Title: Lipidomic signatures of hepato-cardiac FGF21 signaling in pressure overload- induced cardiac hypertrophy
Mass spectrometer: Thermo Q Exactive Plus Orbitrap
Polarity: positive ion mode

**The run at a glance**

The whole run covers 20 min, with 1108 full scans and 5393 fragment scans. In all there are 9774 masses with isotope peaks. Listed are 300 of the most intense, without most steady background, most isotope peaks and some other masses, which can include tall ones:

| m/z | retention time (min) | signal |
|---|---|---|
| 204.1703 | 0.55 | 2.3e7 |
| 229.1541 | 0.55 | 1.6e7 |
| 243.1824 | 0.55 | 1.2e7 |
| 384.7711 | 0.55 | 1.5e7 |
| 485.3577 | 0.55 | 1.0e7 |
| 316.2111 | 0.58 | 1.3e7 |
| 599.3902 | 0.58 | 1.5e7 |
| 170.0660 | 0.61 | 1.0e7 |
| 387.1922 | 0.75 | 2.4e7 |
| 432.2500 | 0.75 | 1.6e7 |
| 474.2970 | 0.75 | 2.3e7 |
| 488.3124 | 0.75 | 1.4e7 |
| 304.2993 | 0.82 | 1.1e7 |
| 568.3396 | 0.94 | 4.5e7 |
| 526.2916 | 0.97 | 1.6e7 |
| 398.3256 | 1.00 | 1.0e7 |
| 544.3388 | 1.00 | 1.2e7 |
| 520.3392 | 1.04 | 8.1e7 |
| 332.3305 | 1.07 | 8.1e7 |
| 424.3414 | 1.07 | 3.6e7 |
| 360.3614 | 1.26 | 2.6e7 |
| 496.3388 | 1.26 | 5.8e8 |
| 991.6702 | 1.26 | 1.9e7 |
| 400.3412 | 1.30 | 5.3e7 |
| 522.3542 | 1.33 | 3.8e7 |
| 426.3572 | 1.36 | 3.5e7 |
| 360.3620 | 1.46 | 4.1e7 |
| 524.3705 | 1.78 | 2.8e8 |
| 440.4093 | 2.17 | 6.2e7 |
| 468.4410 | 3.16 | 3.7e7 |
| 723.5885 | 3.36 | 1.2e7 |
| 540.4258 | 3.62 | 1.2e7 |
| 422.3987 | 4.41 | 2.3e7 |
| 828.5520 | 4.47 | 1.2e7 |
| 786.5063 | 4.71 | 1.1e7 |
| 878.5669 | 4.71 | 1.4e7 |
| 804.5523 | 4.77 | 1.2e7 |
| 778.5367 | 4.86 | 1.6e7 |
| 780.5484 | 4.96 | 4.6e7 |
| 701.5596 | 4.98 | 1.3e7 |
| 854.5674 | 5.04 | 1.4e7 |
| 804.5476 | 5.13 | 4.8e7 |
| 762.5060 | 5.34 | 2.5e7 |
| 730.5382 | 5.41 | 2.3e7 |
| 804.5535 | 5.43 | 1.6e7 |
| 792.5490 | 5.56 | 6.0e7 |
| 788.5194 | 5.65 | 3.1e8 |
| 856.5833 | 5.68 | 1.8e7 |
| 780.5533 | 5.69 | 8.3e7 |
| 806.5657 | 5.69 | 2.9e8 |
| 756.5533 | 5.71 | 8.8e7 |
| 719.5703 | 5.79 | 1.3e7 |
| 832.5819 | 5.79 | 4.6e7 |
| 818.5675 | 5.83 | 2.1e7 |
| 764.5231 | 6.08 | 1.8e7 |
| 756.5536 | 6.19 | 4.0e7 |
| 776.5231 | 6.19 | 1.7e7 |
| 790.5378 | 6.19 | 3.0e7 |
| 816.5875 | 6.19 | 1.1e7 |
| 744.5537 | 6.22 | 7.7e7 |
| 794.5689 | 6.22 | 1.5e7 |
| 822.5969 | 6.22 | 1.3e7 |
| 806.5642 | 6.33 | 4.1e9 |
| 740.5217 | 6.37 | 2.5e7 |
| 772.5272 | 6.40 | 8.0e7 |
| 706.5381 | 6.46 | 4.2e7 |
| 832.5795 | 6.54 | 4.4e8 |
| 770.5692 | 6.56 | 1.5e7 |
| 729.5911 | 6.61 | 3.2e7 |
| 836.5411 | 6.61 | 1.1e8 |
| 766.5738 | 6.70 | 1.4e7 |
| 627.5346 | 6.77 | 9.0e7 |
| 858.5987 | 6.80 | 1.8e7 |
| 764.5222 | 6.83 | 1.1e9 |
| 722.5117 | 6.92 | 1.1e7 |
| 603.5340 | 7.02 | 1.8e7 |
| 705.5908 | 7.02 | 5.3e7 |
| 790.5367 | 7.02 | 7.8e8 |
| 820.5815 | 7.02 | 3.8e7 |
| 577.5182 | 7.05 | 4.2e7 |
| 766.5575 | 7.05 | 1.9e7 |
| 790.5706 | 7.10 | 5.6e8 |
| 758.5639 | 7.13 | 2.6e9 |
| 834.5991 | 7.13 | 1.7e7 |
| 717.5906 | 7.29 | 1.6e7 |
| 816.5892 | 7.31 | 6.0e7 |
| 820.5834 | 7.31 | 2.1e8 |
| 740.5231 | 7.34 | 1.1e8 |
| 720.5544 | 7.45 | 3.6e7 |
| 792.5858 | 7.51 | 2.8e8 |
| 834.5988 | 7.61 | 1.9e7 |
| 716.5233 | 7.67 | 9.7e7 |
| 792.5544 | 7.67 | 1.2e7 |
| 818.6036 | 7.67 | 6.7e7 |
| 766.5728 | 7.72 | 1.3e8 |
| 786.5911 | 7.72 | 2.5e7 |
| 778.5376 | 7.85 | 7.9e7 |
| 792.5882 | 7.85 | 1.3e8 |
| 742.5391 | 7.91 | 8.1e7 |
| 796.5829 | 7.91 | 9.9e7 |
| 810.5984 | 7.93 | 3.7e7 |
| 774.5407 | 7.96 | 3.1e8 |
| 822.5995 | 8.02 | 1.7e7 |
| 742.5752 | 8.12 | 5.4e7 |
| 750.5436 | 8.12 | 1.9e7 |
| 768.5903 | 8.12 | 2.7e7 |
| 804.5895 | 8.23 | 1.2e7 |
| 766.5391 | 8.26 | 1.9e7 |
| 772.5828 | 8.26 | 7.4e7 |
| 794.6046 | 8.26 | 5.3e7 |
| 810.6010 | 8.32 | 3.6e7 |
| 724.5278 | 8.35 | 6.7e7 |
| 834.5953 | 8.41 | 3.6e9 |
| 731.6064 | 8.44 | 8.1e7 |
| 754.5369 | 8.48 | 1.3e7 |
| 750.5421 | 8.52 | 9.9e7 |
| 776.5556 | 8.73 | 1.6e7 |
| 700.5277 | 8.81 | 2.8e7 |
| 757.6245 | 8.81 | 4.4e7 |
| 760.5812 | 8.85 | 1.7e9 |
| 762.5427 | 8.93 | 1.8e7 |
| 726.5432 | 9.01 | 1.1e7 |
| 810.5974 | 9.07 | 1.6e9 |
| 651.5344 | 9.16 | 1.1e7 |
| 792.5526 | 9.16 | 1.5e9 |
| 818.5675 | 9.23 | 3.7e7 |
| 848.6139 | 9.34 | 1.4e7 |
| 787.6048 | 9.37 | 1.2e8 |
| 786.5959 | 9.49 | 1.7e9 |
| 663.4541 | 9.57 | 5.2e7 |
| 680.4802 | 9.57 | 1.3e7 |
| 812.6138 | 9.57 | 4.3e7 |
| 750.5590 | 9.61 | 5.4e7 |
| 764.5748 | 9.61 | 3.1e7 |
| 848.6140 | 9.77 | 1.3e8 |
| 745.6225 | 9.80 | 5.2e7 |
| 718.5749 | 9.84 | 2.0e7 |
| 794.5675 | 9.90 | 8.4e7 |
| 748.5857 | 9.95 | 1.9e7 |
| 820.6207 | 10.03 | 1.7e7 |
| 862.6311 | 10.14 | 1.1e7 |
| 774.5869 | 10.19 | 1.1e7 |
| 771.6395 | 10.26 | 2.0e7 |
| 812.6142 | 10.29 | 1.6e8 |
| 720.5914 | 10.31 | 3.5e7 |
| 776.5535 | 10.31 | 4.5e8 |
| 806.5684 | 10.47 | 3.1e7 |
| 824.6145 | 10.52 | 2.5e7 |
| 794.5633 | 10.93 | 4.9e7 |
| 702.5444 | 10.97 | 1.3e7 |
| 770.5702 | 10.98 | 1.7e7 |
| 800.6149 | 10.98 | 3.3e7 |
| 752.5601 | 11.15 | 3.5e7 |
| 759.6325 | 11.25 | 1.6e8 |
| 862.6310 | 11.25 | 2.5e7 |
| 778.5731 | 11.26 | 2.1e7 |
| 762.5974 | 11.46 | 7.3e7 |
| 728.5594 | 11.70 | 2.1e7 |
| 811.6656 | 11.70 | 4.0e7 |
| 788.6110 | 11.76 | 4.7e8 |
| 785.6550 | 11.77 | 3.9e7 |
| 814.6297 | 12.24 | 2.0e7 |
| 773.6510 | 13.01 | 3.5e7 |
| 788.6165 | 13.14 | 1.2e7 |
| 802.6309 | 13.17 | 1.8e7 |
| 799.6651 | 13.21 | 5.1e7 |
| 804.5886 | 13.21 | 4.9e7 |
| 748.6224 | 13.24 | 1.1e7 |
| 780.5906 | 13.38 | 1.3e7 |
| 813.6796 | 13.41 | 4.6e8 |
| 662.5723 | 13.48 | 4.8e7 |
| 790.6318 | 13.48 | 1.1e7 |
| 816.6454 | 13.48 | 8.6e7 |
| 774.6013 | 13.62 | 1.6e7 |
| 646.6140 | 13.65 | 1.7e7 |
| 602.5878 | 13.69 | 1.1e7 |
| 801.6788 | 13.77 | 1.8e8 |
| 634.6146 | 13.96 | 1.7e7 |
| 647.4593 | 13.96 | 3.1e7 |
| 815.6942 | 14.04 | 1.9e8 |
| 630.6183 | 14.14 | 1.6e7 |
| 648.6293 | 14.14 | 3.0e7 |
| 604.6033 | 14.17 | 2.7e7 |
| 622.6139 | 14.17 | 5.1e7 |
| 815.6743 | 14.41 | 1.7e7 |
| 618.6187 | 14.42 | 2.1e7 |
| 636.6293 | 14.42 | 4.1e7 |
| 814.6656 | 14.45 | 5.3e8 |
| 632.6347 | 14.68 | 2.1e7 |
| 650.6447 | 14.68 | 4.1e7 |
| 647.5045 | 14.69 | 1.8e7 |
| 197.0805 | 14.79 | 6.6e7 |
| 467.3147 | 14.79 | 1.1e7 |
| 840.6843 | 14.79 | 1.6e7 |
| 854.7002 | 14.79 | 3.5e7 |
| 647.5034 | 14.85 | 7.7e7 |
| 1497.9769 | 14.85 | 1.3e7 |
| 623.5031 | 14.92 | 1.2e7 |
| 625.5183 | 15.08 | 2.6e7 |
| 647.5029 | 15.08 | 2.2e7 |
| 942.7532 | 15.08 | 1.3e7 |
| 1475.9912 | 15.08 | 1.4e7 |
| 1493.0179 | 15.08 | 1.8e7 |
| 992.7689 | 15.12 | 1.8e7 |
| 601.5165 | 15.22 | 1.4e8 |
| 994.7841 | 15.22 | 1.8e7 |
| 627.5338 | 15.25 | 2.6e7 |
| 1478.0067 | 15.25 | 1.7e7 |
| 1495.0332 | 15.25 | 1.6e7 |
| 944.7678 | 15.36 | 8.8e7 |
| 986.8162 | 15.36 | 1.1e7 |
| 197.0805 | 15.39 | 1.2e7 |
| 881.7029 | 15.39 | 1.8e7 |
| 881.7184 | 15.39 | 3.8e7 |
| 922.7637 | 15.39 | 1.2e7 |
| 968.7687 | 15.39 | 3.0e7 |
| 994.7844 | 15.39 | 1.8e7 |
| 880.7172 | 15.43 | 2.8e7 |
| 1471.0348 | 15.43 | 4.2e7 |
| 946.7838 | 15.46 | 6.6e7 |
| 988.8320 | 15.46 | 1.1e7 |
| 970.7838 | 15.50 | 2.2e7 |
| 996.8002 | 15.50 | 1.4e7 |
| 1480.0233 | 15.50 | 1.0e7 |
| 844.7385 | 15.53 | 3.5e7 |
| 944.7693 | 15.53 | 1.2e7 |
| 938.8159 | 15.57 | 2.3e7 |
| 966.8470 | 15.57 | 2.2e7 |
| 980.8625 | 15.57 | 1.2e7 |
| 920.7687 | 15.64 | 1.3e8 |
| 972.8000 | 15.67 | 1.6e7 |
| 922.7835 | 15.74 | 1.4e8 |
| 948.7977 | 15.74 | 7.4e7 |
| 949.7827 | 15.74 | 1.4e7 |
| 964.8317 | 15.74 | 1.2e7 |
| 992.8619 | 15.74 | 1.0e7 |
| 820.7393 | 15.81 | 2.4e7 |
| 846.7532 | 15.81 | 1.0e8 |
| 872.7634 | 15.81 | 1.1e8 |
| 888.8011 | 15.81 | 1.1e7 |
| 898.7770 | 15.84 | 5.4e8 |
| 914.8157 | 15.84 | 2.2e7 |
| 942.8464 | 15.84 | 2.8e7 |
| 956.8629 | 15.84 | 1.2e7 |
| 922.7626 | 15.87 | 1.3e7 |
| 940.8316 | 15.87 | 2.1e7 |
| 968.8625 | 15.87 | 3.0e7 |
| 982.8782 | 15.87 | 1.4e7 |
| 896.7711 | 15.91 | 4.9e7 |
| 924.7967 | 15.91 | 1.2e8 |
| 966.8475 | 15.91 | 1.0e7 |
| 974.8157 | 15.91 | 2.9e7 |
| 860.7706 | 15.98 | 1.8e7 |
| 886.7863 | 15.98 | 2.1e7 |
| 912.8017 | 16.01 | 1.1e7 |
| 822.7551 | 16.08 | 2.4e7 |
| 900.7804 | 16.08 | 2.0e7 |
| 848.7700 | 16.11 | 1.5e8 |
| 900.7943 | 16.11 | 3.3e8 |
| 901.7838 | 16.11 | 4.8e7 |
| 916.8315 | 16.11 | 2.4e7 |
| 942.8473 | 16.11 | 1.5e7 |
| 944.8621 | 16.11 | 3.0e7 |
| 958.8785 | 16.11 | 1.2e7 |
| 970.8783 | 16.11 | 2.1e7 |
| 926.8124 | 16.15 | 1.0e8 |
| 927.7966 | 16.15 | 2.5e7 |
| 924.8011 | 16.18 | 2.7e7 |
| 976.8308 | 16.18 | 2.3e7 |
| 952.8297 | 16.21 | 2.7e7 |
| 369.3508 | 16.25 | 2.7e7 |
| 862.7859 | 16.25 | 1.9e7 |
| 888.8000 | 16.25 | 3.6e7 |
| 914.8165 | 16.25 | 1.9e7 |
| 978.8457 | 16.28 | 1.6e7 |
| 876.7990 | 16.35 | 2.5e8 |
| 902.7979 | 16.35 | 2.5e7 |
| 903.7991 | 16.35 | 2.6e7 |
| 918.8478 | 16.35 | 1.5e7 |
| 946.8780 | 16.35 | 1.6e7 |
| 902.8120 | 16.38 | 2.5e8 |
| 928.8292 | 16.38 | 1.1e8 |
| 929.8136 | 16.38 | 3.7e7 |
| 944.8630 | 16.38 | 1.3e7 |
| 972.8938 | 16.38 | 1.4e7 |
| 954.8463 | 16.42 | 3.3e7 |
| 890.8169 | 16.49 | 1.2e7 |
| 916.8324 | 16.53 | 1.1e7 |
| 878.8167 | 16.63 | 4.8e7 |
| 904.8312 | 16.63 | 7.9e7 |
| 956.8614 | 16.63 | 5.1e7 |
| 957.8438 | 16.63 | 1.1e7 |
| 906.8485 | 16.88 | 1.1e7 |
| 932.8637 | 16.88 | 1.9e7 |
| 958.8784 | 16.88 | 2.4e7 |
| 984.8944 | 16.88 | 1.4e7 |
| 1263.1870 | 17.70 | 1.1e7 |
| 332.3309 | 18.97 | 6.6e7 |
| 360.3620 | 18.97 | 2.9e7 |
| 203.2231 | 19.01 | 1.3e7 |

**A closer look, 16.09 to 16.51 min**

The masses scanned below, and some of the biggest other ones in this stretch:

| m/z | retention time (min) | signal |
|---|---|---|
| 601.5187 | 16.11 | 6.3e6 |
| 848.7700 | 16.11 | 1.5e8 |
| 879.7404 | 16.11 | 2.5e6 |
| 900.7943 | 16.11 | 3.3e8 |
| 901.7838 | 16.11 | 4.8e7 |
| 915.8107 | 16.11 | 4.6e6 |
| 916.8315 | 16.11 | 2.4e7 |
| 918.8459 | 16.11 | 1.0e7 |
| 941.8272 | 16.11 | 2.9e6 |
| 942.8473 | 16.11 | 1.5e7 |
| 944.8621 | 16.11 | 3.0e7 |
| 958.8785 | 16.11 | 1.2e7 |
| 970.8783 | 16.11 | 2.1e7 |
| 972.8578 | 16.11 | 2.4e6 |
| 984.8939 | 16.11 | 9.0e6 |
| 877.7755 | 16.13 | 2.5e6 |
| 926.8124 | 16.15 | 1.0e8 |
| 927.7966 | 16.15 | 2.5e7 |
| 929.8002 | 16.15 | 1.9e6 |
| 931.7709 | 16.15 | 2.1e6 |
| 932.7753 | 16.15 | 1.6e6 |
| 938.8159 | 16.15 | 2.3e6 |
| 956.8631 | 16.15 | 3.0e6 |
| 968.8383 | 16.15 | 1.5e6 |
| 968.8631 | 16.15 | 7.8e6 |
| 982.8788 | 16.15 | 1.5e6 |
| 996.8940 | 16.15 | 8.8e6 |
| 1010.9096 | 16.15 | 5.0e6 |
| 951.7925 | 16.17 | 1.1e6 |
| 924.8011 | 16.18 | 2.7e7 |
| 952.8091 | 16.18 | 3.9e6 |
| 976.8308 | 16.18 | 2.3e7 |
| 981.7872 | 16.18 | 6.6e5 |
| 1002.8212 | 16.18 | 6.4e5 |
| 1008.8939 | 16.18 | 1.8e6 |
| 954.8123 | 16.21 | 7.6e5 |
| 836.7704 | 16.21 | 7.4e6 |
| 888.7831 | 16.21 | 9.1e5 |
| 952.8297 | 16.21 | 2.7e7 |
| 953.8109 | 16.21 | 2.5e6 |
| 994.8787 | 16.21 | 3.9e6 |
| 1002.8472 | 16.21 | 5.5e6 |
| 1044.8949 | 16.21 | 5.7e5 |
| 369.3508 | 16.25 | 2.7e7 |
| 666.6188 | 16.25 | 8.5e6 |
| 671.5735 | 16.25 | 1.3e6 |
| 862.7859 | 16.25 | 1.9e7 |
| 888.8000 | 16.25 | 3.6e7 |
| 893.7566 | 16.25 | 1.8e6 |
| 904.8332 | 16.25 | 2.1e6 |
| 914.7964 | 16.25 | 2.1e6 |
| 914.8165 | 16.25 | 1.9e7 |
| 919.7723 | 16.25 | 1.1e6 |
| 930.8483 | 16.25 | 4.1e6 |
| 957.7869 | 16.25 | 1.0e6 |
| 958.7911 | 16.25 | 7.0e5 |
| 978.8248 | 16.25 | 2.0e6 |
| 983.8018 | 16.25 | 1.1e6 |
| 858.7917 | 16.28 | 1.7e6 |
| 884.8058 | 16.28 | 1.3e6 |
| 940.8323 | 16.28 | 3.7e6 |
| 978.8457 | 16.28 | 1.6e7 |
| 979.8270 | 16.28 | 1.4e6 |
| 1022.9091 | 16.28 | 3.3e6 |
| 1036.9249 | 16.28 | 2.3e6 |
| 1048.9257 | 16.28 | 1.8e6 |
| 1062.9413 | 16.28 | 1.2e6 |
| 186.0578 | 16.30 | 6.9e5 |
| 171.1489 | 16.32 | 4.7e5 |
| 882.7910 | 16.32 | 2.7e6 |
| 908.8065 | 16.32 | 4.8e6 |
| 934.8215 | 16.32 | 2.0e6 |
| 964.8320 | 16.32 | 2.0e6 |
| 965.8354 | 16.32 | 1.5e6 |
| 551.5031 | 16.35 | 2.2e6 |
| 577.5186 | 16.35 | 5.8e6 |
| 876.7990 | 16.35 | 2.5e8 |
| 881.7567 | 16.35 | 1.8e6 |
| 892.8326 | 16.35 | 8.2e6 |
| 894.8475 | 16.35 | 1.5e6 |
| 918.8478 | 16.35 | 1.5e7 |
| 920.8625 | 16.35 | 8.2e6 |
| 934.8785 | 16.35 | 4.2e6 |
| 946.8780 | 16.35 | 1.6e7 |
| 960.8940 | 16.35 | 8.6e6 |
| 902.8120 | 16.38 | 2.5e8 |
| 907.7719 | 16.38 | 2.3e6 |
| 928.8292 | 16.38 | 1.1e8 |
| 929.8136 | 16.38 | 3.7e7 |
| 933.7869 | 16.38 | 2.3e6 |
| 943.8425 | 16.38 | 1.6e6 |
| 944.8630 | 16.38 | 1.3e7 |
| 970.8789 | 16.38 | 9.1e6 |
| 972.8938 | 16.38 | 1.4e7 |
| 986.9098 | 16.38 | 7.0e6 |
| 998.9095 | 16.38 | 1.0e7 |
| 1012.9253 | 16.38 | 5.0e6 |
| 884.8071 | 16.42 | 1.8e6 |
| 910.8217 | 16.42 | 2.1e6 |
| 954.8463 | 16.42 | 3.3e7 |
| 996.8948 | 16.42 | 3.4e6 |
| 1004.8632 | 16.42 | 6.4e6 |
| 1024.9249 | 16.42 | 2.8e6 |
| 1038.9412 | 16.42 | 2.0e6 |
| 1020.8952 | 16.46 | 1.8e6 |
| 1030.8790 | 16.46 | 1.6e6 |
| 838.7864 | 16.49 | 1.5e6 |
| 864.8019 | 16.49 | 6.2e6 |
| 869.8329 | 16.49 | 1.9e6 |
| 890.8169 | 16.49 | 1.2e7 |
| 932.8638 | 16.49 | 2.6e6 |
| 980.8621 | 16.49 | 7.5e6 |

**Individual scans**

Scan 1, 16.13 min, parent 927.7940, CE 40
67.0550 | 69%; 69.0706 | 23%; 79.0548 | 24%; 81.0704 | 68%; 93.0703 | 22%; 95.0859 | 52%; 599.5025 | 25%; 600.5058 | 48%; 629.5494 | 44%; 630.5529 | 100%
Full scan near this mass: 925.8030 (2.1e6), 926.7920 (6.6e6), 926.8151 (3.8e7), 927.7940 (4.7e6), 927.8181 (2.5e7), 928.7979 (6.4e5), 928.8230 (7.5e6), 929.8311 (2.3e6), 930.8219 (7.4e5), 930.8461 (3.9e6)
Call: Low-mass fragments fit 95.0859 C7H11+, 93.0703 C7H9+, 81.0704 C6H9+, 79.0548 C6H7+, 69.0706 C5H9+, 67.0550 C5H7+. The spectrum may be mixed.

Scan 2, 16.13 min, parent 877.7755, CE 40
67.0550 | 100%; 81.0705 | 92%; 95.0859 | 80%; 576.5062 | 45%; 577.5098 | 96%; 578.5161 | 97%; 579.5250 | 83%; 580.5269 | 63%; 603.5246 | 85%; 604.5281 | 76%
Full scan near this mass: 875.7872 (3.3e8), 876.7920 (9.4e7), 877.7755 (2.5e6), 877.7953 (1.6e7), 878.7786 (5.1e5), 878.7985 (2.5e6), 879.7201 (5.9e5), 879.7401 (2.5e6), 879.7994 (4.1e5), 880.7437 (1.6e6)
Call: Low-mass fragments fit 95.0859 C7H11+, 81.0705 C6H9+, 67.0550 C5H7+. The spectrum may be mixed.

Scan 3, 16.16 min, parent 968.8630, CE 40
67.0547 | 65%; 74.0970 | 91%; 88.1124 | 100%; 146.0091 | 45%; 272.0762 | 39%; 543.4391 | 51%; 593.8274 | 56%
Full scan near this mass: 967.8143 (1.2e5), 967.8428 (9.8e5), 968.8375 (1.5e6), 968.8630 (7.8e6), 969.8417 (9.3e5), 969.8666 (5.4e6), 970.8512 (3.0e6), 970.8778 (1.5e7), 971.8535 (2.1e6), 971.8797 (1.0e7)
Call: Ion formula probably C62H114NO6+. Confidence 0.81.
Peak formulas, by exact mass: m/z 67.0547 C5H7+; m/z 543.4391 C35H59O4+

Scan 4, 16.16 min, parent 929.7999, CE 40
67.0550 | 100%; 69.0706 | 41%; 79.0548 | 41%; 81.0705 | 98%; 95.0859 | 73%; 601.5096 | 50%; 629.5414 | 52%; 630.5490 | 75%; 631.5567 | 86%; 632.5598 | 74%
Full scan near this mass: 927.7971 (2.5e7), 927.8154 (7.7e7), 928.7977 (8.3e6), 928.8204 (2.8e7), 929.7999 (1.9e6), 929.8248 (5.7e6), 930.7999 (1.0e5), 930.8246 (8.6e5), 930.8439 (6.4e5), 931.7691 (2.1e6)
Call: Low-mass fragments fit 95.0859 C7H11+, 81.0705 C6H9+, 79.0548 C6H7+, 69.0706 C5H9+, 67.0550 C5H7+. The spectrum may be mixed.

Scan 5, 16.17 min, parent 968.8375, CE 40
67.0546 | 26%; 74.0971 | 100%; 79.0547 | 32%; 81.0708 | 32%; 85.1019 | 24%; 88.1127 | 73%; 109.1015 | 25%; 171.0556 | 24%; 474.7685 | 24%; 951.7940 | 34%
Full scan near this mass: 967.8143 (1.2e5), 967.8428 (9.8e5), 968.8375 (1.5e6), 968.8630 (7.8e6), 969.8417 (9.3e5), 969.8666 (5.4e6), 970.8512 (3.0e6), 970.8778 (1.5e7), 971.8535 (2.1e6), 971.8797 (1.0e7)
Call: Low-mass fragments fit 109.1015 C8H13+, 88.1127 C5H14N+, 85.1019 C6H13+, 81.0708 C6H9+, 79.0547 C6H7+, 74.0971 C4H12N+, 67.0546 C5H7+. The spectrum may be mixed.

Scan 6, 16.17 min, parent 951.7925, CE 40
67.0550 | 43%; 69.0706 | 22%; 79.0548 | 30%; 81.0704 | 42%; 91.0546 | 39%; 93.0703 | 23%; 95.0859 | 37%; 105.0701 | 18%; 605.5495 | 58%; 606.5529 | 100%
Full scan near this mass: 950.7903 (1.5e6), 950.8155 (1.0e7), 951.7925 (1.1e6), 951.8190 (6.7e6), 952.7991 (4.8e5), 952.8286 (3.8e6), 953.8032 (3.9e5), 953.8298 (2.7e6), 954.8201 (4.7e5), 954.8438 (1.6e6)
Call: Low-mass fragments fit 105.0701 C8H9+, 95.0859 C7H11+, 93.0703 C7H9+, 91.0546 C7H7+, 81.0704 C6H9+, 79.0548 C6H7+, 69.0706 C5H9+, 67.0550 C5H7+. The spectrum may be mixed.

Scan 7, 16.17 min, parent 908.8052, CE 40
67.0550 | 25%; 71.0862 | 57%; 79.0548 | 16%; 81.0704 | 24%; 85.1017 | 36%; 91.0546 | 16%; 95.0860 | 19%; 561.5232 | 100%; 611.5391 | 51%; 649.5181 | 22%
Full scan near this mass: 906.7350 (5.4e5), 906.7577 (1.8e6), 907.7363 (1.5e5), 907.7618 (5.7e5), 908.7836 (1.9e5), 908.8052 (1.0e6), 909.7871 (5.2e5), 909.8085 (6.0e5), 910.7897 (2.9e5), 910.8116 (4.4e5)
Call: Likely formula C59H102O5 ([M+NH4]+, ion C59H106NO5+). Confidence 0.99. Likely class: Glycerolipids.
Peak formulas, by exact mass: m/z 67.0550 C5H7+; m/z 71.0862 C5H11+; m/z 79.0548 C6H7+; m/z 81.0704 C6H9+; m/z 85.1017 C6H13+; m/z 91.0546 C7H7+; m/z 95.0860 C7H11+; m/z 561.5232 C37H69O3+; m/z 611.5391 C41H71O3+

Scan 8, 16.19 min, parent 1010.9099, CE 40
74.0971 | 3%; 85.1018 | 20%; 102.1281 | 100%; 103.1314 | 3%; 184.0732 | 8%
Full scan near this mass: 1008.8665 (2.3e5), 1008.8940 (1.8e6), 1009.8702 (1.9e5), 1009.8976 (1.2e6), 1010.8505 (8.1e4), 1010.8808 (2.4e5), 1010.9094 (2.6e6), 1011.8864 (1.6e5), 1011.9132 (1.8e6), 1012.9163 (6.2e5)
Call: Low-mass fragments fit 102.1281 C6H16N+, 85.1018 C6H13+.

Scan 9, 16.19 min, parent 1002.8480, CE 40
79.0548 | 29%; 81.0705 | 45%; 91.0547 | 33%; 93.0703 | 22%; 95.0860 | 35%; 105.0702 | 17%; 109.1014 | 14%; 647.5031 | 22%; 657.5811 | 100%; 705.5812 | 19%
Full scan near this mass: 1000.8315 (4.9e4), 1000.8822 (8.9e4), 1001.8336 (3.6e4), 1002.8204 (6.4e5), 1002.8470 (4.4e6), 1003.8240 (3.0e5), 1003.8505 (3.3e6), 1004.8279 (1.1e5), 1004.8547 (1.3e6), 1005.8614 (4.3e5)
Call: triacylglycerol; TG 62:9; C65H108O6; [M+NH4]+. Sum composition; the individual chains are not resolved.
Peak formulas, by exact mass: m/z 79.0548 C6H7+; m/z 81.0705 C6H9+; m/z 91.0547 C7H7+; m/z 93.0703 C7H9+; m/z 95.0860 C7H11+; m/z 105.0702 C8H9+; m/z 109.1014 C8H13+; m/z 647.5031 C43H67O4+; m/z 657.5811 C43H77O4+; m/z 705.5812 C47H77O4+

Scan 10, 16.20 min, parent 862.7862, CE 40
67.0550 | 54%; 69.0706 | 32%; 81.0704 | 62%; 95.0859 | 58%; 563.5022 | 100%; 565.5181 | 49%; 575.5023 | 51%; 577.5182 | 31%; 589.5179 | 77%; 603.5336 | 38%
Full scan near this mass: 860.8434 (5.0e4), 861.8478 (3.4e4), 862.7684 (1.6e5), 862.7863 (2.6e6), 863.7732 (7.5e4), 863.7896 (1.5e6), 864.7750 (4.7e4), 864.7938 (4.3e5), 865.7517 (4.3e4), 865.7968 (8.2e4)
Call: triacylglycerol; TG 51:2; C54H100O6; [M+NH4]+.
Peak formulas, by exact mass: m/z 67.0550 C5H7+; m/z 69.0706 C5H9+; m/z 81.0704 C6H9+; m/z 95.0859 C7H11+; m/z 563.5022 C36H67O4+; m/z 565.5181 C36H69O4+; m/z 575.5023 C37H67O4+; m/z 577.5182 C37H69O4+; m/z 589.5179 C38H69O4+; m/z 603.5336 C39H71O4+

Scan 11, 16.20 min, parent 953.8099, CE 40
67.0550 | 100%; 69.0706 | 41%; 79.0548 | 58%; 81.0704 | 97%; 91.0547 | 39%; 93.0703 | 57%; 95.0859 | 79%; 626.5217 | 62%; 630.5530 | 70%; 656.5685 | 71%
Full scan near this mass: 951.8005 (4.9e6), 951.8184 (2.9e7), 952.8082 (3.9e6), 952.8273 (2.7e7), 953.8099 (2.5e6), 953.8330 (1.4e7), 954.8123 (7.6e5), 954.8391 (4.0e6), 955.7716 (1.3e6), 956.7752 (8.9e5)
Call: Low-mass fragments fit 95.0859 C7H11+, 93.0703 C7H9+, 91.0547 C7H7+, 81.0704 C6H9+, 79.0548 C6H7+, 69.0706 C5H9+, 67.0550 C5H7+. The spectrum may be mixed.

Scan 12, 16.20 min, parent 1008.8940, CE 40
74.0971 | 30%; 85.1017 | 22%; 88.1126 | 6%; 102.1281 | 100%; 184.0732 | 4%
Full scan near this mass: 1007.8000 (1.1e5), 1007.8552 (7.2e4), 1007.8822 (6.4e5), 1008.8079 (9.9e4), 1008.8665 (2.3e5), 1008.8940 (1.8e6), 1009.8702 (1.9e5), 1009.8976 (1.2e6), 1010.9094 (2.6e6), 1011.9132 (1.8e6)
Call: Ion formula C65H118NO6+; adduct and structure open. Confidence 0.95. Likely class: Glycerolipids.
Peak formulas, by exact mass: m/z 85.1017 C6H13+

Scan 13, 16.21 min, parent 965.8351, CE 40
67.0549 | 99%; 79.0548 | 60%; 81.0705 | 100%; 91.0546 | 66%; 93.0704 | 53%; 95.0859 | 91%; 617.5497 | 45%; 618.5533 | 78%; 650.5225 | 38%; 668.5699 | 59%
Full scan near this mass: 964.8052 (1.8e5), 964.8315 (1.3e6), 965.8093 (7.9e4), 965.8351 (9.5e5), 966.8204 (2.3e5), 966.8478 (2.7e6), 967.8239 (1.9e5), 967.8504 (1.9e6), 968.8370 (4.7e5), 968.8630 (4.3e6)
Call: Ion formula C62H110NO6+; adduct and structure open. Confidence 0.97. Likely class: Glycerolipids. The selected precursor is its M+1 isotope peak.

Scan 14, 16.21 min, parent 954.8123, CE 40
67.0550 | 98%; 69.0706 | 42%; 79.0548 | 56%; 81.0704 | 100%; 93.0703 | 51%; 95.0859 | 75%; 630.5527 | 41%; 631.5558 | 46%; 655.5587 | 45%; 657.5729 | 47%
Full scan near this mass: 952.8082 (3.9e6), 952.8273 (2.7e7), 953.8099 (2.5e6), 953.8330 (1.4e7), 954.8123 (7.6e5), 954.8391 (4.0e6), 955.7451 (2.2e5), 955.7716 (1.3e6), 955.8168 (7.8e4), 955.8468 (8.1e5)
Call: Low-mass fragments fit 95.0859 C7H11+, 93.0703 C7H9+, 81.0704 C6H9+, 79.0548 C6H7+, 69.0706 C5H9+, 67.0550 C5H7+. The spectrum may be mixed.

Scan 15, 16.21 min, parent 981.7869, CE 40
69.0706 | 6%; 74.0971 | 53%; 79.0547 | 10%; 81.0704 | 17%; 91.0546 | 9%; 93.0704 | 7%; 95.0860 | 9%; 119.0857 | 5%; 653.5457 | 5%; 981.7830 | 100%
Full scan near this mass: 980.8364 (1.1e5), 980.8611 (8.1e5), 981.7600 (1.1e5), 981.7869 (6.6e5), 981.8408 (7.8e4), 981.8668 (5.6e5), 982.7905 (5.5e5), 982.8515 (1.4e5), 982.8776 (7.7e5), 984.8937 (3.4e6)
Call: Low-mass fragments fit 119.0857 C9H11+, 95.0860 C7H11+, 93.0704 C7H9+, 91.0546 C7H7+, 81.0704 C6H9+, 79.0547 C6H7+, 74.0971 C4H12N+, 69.0706 C5H9+. The spectrum may be mixed.

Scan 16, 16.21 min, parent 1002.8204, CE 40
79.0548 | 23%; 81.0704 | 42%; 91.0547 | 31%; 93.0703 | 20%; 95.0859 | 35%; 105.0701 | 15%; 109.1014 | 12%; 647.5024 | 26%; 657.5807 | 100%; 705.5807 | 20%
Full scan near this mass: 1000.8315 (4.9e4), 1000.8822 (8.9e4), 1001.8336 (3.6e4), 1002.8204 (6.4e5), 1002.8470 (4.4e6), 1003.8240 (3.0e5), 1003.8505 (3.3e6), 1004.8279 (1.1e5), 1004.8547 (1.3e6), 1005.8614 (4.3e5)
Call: Low-mass fragments fit 109.1014 C8H13+, 105.0701 C8H9+, 95.0859 C7H11+, 93.0703 C7H9+, 91.0547 C7H7+, 81.0704 C6H9+, 79.0548 C6H7+. The spectrum may be mixed.

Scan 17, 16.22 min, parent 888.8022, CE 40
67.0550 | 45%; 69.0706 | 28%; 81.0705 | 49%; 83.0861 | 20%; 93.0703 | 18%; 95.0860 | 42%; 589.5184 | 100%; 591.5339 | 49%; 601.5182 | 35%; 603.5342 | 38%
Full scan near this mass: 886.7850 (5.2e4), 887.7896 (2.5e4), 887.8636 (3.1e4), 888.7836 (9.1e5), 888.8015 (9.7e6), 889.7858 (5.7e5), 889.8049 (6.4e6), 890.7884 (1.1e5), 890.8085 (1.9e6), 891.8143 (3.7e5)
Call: [M+NH4]+ of TG 53:3, C56H102O6 (rule-based lipid annotation).
Peak formulas, by exact mass: m/z 67.0550 C5H7+; m/z 69.0706 C5H9+; m/z 81.0705 C6H9+; m/z 83.0861 C6H11+; m/z 93.0703 C7H9+; m/z 95.0860 C7H11+; m/z 589.5184 C38H69O4+; m/z 591.5339 C38H71O4+; m/z 601.5182 C39H69O4+; m/z 603.5342 C39H71O4+

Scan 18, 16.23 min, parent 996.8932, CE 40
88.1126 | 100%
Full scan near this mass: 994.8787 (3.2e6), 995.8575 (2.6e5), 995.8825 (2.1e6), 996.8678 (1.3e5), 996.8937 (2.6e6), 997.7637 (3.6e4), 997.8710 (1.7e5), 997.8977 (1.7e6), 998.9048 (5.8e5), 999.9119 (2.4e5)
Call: Ion formula probably C64H118NO6+. This scan alone may not settle the call. Confidence 0.85.

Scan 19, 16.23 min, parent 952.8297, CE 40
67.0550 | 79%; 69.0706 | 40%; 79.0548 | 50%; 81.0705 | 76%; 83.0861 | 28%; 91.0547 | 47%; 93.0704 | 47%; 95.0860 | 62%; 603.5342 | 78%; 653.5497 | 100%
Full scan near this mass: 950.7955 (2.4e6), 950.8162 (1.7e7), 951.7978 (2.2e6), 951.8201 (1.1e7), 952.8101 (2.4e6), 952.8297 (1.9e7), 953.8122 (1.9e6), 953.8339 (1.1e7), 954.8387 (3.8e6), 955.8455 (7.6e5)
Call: triacylglycerol; TG 58:6; C61H106O6; [M+NH4]+.
Peak formulas, by exact mass: m/z 67.0550 C5H7+; m/z 69.0706 C5H9+; m/z 79.0548 C6H7+; m/z 81.0705 C6H9+; m/z 83.0861 C6H11+; m/z 91.0547 C7H7+; m/z 93.0704 C7H9+; m/z 95.0860 C7H11+; m/z 603.5342 C39H71O4+; m/z 653.5497 C43H73O4+

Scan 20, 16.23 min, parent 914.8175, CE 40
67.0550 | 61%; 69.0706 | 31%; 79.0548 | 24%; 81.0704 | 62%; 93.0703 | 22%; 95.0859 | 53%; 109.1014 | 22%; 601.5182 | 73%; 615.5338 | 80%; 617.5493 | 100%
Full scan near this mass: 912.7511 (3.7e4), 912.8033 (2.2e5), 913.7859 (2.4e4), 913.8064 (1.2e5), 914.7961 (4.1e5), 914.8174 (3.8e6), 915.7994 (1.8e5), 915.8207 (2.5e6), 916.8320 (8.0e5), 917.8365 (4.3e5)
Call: [M+NH4]+ of TG 55:4, C58H104O6 (rule-based lipid annotation).
Peak formulas, by exact mass: m/z 67.0550 C5H7+; m/z 69.0706 C5H9+; m/z 79.0548 C6H7+; m/z 81.0704 C6H9+; m/z 93.0703 C7H9+; m/z 95.0859 C7H11+; m/z 109.1014 C8H13+; m/z 601.5182 C39H69O4+; m/z 615.5338 C40H71O4+; m/z 617.5493 C40H73O4+

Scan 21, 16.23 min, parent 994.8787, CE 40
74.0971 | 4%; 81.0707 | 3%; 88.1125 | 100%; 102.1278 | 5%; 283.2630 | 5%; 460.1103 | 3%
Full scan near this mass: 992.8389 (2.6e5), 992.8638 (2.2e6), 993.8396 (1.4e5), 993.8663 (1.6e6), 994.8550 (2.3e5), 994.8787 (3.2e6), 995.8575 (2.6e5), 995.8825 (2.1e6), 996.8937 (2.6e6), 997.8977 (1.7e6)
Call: Ion formula probably C64H116NO6+. Confidence 0.50.
Peak formulas, by exact mass: m/z 283.2630 C18H35O2+

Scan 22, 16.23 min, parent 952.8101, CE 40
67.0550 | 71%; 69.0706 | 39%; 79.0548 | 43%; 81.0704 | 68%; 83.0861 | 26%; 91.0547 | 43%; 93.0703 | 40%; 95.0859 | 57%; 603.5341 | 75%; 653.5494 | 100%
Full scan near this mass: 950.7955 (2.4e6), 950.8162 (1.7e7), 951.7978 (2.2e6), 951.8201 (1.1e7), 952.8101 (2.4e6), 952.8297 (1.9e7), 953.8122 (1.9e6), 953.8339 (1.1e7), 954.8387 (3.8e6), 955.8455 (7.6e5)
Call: Low-mass fragments fit 95.0859 C7H11+, 93.0703 C7H9+, 91.0547 C7H7+, 83.0861 C6H11+, 81.0704 C6H9+, 79.0548 C6H7+, 69.0706 C5H9+, 67.0550 C5H7+. The spectrum may be mixed.

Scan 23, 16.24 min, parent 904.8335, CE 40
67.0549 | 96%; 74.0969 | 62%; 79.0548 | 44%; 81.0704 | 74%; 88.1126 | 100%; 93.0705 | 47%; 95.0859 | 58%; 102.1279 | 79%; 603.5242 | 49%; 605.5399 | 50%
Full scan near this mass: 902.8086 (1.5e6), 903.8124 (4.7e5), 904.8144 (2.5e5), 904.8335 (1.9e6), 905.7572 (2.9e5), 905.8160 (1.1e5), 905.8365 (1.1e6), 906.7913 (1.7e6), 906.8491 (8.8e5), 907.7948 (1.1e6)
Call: Ion formula probably C57H110NO6+. Confidence 0.80.
Peak formulas, by exact mass: m/z 67.0549 C5H7+; m/z 79.0548 C6H7+; m/z 81.0704 C6H9+; m/z 93.0705 C7H9+; m/z 95.0859 C7H11+; m/z 603.5242 C38H69NO4+•; m/z 605.5399 C38H71NO4+•

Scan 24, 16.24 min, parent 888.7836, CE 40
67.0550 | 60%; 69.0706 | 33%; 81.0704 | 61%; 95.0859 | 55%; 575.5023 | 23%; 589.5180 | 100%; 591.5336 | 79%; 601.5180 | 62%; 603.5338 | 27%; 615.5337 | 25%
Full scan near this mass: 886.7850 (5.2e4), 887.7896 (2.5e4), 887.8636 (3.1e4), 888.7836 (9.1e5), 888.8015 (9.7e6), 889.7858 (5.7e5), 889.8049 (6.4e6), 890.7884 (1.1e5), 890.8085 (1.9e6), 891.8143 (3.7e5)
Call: Low-mass fragments fit 95.0859 C7H11+, 81.0704 C6H9+, 69.0706 C5H9+, 67.0550 C5H7+. The spectrum may be mixed.

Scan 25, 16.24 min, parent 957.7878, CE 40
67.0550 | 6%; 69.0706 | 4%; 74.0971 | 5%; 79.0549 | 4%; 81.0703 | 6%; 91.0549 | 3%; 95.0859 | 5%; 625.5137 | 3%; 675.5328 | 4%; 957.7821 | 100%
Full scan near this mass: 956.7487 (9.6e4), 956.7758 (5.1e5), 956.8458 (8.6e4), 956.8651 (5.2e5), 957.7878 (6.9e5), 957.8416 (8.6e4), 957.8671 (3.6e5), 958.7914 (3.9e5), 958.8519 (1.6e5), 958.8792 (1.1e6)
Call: Appears at about the same time as scan 19, and together they fit one molecule, C61H106O6, as [M+NH4]+ there and [M+Na]+ here. Going by this scan only: Low-mass fragments fit 95.0859 C7H11+, 91.0549 C7H7+, 81.0703 C6H9+, 79.0549 C6H7+, 74.0971 C4H12N+, 69.0706 C5H9+, 67.0550 C5H7+.

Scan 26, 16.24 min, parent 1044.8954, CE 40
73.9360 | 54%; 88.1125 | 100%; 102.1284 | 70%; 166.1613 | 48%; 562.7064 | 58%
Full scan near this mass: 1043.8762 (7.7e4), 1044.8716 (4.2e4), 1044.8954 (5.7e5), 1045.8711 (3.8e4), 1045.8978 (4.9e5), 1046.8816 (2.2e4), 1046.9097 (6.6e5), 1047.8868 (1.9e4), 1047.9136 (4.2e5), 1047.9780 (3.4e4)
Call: Ion formula probably C68H118NO6+. Confidence 0.64.

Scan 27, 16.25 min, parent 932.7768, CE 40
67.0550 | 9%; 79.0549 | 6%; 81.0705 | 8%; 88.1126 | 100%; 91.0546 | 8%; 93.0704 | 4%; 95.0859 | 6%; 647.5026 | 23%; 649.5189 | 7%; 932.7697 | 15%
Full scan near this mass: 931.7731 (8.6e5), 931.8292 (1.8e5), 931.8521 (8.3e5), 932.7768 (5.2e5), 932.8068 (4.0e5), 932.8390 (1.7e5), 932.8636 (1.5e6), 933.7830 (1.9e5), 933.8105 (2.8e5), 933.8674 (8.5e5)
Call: Ion formula probably C59H104NaO6+. The selected precursor is its M+1 isotope peak. The spectrum may be mixed.

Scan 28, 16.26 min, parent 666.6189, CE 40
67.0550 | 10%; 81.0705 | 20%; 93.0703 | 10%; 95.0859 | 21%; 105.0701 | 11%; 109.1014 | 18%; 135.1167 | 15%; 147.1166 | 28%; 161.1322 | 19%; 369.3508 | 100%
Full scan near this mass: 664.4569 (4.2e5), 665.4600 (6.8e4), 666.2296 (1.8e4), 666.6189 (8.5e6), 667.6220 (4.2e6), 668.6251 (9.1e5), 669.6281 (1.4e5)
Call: cholesteryl ester; CE 18:2; C45H76O2; [M+NH4]+.
Peak formulas, by exact mass: m/z 67.0550 C5H7+; m/z 81.0705 C6H9+; m/z 93.0703 C7H9+; m/z 95.0859 C7H11+; m/z 105.0701 C8H9+; m/z 109.1014 C8H13+; m/z 135.1167 C10H15+; m/z 147.1166 C11H15+; m/z 161.1322 C12H17+; m/z 369.3508 C27H45+

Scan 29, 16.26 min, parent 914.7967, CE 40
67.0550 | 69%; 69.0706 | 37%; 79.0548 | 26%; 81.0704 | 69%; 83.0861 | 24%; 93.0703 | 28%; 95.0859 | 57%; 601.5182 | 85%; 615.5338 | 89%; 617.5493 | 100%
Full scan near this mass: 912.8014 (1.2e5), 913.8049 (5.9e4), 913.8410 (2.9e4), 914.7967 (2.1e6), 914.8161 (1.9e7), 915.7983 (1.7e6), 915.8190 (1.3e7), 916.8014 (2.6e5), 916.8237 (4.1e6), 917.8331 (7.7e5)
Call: Low-mass fragments fit 95.0859 C7H11+, 93.0703 C7H9+, 83.0861 C6H11+, 81.0704 C6H9+, 79.0548 C6H7+, 69.0706 C5H9+, 67.0550 C5H7+. The spectrum may be mixed.

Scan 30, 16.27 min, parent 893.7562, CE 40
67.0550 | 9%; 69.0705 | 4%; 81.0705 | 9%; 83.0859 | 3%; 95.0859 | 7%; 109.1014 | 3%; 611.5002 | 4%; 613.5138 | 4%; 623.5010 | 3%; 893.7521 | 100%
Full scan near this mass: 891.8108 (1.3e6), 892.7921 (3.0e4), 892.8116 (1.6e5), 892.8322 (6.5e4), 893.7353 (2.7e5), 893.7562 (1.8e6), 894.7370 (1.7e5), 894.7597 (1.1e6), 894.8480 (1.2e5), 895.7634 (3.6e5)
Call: Elutes with scan 17, and together they fit one molecule, C56H102O6, as [M+NH4]+ there and [M+Na]+ here. Going by this scan only: Low-mass fragments fit 109.1014 C8H13+, 95.0859 C7H11+, 83.0859 C6H11+, 81.0705 C6H9+, 69.0705 C5H9+, 67.0550 C5H7+.

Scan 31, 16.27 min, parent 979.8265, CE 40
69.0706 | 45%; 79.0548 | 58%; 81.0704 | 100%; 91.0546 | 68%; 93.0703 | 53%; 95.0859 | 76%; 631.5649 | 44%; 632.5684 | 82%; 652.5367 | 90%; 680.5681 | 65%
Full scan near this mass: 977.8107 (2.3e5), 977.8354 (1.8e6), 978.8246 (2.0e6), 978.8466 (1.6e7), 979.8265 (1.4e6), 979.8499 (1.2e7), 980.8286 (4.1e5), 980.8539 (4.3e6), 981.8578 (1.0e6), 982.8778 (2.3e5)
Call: Low-mass fragments fit 95.0859 C7H11+, 93.0703 C7H9+, 91.0546 C7H7+, 81.0704 C6H9+, 79.0548 C6H7+, 69.0706 C5H9+. The spectrum may be mixed.

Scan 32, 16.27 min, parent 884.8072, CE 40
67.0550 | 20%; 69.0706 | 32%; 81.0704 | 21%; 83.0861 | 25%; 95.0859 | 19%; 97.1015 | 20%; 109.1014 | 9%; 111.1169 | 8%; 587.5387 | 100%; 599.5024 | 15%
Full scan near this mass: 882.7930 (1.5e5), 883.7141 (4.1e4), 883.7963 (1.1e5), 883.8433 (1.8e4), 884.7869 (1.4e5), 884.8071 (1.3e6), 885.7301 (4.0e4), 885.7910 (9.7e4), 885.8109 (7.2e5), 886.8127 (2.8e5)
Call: Ion formula probably C57H106NO5+. Another ion of the same compound would help confirm this. Confidence 0.50.
Peak formulas, by exact mass: m/z 67.0550 C5H7+; m/z 69.0706 C5H9+; m/z 81.0704 C6H9+; m/z 83.0861 C6H11+; m/z 95.0859 C7H11+; m/z 97.1015 C7H13+; m/z 109.1014 C8H13+; m/z 111.1169 C8H15+; m/z 587.5387 C39H71O3+; m/z 599.5024 C39H67O4+

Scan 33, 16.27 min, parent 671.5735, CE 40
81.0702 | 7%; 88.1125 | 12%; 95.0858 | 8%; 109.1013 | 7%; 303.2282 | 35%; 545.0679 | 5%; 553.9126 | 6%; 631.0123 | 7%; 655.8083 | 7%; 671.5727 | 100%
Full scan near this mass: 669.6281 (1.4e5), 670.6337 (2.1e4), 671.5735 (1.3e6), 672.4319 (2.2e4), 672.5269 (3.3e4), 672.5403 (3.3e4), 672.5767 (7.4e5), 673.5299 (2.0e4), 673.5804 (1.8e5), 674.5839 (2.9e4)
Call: Elutes with scan 28, and the two masses fit one molecule, C45H76O2, as [M+NH4]+ there and [M+Na]+ here. That would make the ion C45H76NaO2+.

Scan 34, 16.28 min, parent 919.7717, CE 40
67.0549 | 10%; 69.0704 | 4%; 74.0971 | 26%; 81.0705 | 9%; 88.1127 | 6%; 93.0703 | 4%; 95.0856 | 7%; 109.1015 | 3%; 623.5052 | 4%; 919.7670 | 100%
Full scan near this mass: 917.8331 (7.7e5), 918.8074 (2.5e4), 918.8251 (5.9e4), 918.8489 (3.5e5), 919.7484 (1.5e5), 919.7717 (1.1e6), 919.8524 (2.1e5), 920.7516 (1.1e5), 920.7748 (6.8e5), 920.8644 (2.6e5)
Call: Elutes with scan 20, and together they fit one molecule, C58H104O6, as [M+NH4]+ there and [M+Na]+ here. From this scan alone: Low-mass fragments fit 109.1015 C8H13+, 95.0856 C7H11+, 93.0703 C7H9+, 88.1127 C5H14N+, 81.0705 C6H9+, 74.0971 C4H12N+, 69.0704 C5H9+, 67.0549 C5H7+.

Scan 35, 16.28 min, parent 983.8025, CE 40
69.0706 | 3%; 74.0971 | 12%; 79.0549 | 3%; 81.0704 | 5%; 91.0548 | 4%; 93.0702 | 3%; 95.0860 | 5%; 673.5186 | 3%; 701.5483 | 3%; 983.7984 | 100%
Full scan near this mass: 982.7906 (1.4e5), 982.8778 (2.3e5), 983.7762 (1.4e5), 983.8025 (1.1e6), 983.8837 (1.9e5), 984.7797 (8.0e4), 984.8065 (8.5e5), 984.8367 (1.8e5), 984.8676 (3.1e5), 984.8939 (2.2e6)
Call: Low-mass fragments fit 95.0860 C7H11+, 93.0702 C7H9+, 91.0548 C7H7+, 81.0704 C6H9+, 79.0549 C6H7+, 74.0971 C4H12N+, 69.0706 C5H9+.

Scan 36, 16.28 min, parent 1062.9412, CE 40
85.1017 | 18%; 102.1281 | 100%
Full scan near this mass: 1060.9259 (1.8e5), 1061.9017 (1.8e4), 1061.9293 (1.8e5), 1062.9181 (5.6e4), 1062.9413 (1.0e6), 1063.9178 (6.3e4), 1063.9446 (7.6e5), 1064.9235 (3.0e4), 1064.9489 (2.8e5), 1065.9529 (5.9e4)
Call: Ion formula probably C69H124NO6+. Confidence 0.79.
Peak formulas, by exact mass: m/z 85.1017 C6H13+

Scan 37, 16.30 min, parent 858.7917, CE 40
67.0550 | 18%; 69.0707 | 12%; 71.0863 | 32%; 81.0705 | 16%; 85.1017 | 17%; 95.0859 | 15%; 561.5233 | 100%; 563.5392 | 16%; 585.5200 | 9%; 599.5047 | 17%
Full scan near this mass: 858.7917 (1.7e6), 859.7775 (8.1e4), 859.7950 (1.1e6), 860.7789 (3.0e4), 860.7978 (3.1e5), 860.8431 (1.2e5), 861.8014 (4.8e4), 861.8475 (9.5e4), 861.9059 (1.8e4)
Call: Ion formula probably C55H104NO5+.
Peak formulas, by exact mass: m/z 67.0550 C5H7+; m/z 69.0707 C5H9+; m/z 71.0863 C5H11+; m/z 81.0705 C6H9+; m/z 85.1017 C6H13+; m/z 95.0859 C7H11+; m/z 561.5233 C37H69O3+; m/z 563.5392 C37H71O3+

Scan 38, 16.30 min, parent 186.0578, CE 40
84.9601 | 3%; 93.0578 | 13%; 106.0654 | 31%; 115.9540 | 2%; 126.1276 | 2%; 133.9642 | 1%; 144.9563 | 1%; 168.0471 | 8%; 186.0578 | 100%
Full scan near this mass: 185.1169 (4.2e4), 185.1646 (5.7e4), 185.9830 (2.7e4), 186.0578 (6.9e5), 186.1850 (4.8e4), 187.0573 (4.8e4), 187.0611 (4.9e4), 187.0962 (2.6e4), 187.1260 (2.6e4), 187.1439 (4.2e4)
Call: Ion formula probably C8H12NO2S+. This spectrum alone may not be enough to confirm it. Confidence 0.84.
Peak formulas, by exact mass: m/z 93.0578 C6H7N+•; m/z 106.0654 C7H8N+ (loss of CH4O2S); m/z 186.0578 C8H12NO2S+ precursor

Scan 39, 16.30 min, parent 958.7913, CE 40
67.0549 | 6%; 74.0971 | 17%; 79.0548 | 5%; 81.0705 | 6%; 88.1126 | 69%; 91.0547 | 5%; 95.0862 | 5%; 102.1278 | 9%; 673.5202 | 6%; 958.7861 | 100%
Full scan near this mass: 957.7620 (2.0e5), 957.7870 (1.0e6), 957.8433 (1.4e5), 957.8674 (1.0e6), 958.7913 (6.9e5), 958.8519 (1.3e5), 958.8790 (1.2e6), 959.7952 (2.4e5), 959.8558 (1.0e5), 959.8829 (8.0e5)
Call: Ion formula probably C61H106NaO6+. The selected precursor is its M+1 isotope peak. The spectrum may be mixed.

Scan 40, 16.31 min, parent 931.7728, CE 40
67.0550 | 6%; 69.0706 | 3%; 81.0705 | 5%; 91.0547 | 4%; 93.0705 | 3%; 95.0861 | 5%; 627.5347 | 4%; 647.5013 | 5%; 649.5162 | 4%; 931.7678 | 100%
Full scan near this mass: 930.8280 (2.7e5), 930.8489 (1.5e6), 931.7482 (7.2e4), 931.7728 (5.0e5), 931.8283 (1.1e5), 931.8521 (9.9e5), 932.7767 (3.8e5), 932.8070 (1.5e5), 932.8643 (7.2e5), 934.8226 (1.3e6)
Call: Low-mass fragments fit 95.0861 C7H11+, 93.0705 C7H9+, 91.0547 C7H7+, 81.0705 C6H9+, 69.0706 C5H9+, 67.0550 C5H7+. The spectrum may be mixed.

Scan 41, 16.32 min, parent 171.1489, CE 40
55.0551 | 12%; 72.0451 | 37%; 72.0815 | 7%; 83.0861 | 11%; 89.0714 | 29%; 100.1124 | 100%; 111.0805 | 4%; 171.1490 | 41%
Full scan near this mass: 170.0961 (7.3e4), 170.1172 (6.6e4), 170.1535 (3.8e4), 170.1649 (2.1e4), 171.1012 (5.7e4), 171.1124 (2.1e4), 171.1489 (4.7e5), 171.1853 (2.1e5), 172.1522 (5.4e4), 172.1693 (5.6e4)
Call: Likely formula C9H18N2O ([M+H]+, ion C9H19N2O+). Confidence 0.90.
Peak formulas, by exact mass: m/z 55.0551 C4H7+; m/z 72.0451 C3H6NO+ (loss of C6H13N); m/z 72.0815 C4H10N+ (loss of C5H9NO); m/z 83.0861 C6H11+ (loss of C3H8N2O); m/z 89.0714 C3H9N2O+ (loss of C6H10); m/z 100.1124 C6H14N+ (loss of C3H5NO); m/z 111.0805 C7H11O+ (loss of C2H8N2); m/z 171.1490 C9H19N2O+ precursor

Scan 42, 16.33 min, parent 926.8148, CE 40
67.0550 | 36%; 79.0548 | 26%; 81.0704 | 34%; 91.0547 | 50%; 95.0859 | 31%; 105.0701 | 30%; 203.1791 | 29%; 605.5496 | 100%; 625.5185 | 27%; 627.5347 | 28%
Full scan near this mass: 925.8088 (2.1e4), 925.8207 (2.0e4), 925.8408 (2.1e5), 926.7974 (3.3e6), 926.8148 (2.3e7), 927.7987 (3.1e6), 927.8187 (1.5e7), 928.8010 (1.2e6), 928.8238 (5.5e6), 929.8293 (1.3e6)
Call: [M+NH4]+ of TG 56:5, C59H104O6 (rule-based lipid annotation).
Peak formulas, by exact mass: m/z 67.0550 C5H7+; m/z 79.0548 C6H7+; m/z 81.0704 C6H9+; m/z 91.0547 C7H7+; m/z 95.0859 C7H11+; m/z 105.0701 C8H9+; m/z 203.1791 C15H23+; m/z 605.5496 C39H73O4+; m/z 625.5185 C41H69O4+; m/z 627.5347 C41H71O4+

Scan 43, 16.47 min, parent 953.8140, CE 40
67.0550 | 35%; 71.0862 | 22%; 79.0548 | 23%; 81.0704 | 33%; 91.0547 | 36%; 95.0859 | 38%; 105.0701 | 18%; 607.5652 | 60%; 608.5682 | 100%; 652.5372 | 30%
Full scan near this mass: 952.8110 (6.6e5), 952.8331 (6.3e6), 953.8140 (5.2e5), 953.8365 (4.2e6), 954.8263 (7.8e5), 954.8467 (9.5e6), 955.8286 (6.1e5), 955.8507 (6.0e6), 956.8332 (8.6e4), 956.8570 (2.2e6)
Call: Low-mass fragments fit 105.0701 C8H9+, 95.0859 C7H11+, 91.0547 C7H7+, 81.0704 C6H9+, 79.0548 C6H7+, 71.0862 C5H11+, 67.0550 C5H7+. The spectrum may be mixed.

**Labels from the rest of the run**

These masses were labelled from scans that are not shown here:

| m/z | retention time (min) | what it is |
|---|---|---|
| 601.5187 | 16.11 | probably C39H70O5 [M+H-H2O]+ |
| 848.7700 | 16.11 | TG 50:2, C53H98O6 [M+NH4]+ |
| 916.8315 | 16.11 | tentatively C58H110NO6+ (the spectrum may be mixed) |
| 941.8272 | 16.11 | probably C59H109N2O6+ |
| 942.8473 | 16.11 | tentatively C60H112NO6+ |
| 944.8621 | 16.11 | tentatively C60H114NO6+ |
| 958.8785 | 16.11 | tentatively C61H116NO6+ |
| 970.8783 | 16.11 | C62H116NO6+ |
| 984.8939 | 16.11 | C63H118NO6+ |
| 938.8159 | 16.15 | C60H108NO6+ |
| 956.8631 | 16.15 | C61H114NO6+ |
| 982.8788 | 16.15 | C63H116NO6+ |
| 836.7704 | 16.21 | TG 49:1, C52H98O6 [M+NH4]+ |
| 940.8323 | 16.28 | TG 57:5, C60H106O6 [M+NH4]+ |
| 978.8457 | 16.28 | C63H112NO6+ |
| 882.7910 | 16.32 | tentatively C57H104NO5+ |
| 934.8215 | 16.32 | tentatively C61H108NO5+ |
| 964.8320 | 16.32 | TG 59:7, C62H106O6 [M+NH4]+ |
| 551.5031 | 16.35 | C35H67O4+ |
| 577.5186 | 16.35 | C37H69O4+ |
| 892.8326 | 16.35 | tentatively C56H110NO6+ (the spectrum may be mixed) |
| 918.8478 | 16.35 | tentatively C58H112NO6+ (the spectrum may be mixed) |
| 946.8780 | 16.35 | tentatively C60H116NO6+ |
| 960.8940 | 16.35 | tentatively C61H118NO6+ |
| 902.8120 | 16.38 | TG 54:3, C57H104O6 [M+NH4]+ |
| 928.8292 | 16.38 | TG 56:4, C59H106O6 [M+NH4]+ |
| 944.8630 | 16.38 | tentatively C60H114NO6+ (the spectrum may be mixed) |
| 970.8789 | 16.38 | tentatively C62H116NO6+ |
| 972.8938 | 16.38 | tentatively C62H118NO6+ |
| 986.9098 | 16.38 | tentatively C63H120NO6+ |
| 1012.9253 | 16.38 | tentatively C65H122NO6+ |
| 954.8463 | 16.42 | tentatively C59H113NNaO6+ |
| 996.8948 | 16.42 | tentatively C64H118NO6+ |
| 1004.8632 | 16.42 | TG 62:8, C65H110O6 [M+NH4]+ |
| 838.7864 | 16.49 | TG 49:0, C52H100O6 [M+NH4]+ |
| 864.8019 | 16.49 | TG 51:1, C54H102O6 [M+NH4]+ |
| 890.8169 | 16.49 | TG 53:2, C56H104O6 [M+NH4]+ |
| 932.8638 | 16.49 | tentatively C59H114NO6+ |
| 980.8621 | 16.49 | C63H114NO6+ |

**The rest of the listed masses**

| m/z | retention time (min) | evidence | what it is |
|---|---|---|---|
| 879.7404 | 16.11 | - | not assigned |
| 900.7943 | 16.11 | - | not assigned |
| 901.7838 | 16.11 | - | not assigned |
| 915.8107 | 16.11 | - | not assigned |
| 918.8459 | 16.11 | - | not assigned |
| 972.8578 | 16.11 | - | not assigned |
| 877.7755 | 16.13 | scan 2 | not assigned |
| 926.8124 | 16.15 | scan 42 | TG 56:5, C59H104O6 [M+NH4]+ |
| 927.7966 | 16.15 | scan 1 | not assigned |
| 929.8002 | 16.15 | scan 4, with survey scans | probably an isotope peak of 927.7966 |
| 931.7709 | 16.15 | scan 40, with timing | probably [M+Na]+ of the molecule that gives 926.8124 (TG 56:5) |
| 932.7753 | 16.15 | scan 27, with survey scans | probably an isotope peak of 931.7709 |
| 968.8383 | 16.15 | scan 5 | not assigned |
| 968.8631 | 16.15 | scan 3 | tentatively C62H114NO6+ |
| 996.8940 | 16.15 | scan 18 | tentatively C64H118NO6+ |
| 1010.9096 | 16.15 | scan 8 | not assigned |
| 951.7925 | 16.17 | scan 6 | not assigned |
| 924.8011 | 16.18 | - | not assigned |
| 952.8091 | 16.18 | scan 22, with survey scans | probably an isotope peak of 950.8157 |
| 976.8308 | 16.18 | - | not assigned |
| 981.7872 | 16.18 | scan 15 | not assigned |
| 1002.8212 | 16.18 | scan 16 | not assigned |
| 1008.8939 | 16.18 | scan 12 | C65H118NO6+ |
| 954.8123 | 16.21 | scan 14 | not assigned |
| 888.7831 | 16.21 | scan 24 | not assigned |
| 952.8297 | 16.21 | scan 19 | TG 58:6, C61H106O6 [M+NH4]+ |
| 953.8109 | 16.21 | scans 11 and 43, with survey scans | probably an isotope peak of 950.8157 |
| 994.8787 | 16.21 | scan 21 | tentatively C64H116NO6+ |
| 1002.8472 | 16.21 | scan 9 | TG 62:9, C65H108O6 [M+NH4]+ |
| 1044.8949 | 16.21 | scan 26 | tentatively C68H118NO6+ |
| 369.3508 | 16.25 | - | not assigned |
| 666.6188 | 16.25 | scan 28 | CE 18:2, C45H76O2 [M+NH4]+ |
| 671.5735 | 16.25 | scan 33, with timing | probably [M+Na]+ of the molecule that gives 666.6188 (CE 18:2) |
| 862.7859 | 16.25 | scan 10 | TG 51:2, C54H100O6 [M+NH4]+ |
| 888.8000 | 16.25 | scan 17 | TG 53:3, C56H102O6 [M+NH4]+ |
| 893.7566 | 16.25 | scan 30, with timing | probably [M+Na]+ of the molecule that gives 888.8000 (TG 53:3) |
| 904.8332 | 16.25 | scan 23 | tentatively C57H110NO6+ |
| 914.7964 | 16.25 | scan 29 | not assigned |
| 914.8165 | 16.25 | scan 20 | TG 55:4, C58H104O6 [M+NH4]+ |
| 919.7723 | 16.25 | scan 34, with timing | probably [M+Na]+ of the molecule that gives 914.8165 (TG 55:4) |
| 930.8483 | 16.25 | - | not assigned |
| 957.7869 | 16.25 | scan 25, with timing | probably [M+Na]+ of the molecule that gives 952.8297 (TG 58:6) |
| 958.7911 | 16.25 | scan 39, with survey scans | probably an isotope peak of 957.7869 |
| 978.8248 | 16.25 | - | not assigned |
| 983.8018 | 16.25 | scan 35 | not assigned |
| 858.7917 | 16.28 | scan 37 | tentatively C55H104NO5+ |
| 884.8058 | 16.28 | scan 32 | tentatively C57H106NO5+ |
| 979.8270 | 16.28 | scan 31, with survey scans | probably an isotope peak of 978.8248 |
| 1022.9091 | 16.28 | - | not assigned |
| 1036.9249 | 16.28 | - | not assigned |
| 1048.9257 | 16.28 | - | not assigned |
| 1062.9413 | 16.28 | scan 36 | tentatively C69H124NO6+ |
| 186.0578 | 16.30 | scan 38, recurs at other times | tentatively C8H12NO2S+ (perhaps background, or a peak's tail) |
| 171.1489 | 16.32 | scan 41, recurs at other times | probably C9H18N2O [M+H]+ (perhaps background, or a peak's tail) |
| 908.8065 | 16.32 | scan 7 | probably C59H102O5 [M+NH4]+ |
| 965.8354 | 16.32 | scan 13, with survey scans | probably an isotope peak of 964.8320 |
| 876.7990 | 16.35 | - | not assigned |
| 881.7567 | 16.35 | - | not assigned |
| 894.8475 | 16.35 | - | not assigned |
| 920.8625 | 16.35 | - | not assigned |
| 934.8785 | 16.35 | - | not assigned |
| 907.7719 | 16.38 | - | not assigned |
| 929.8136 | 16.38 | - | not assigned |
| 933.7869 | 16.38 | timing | probably [M+Na]+ of the molecule that gives 928.8292 (TG 56:4) |
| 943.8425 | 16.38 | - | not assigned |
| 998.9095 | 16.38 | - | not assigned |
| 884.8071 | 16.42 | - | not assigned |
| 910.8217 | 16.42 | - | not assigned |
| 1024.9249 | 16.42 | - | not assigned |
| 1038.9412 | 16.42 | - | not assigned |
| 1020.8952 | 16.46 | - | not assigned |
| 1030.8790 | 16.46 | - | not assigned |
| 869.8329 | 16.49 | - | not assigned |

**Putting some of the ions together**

- At 16.15 min, 2 masses probably come from one molecule, TG 56:5 (C59H104O6): 926.8124 [M+NH4]+ and 931.7709 [M+Na]+.
- At 16.21 min, 2 masses probably come from one molecule, TG 58:6 (C61H106O6): 952.8297 [M+NH4]+ and 957.7869 [M+Na]+.
- At 16.25 min, 2 masses probably come from one molecule, TG 53:3 (C56H102O6): 888.8000 [M+NH4]+ and 893.7566 [M+Na]+.
- At 16.25 min, 2 masses probably come from one molecule, TG 55:4 (C58H104O6): 914.8165 [M+NH4]+ and 919.7723 [M+Na]+.
- At 16.25 min, 2 masses probably come from one molecule, CE 18:2 (C45H76O2): 666.6188 [M+NH4]+ and 671.5735 [M+Na]+.
- At 16.38 min, 2 masses probably come from one molecule, TG 56:4 (C59H106O6): 928.8292 [M+NH4]+ and 933.7869 [M+Na]+.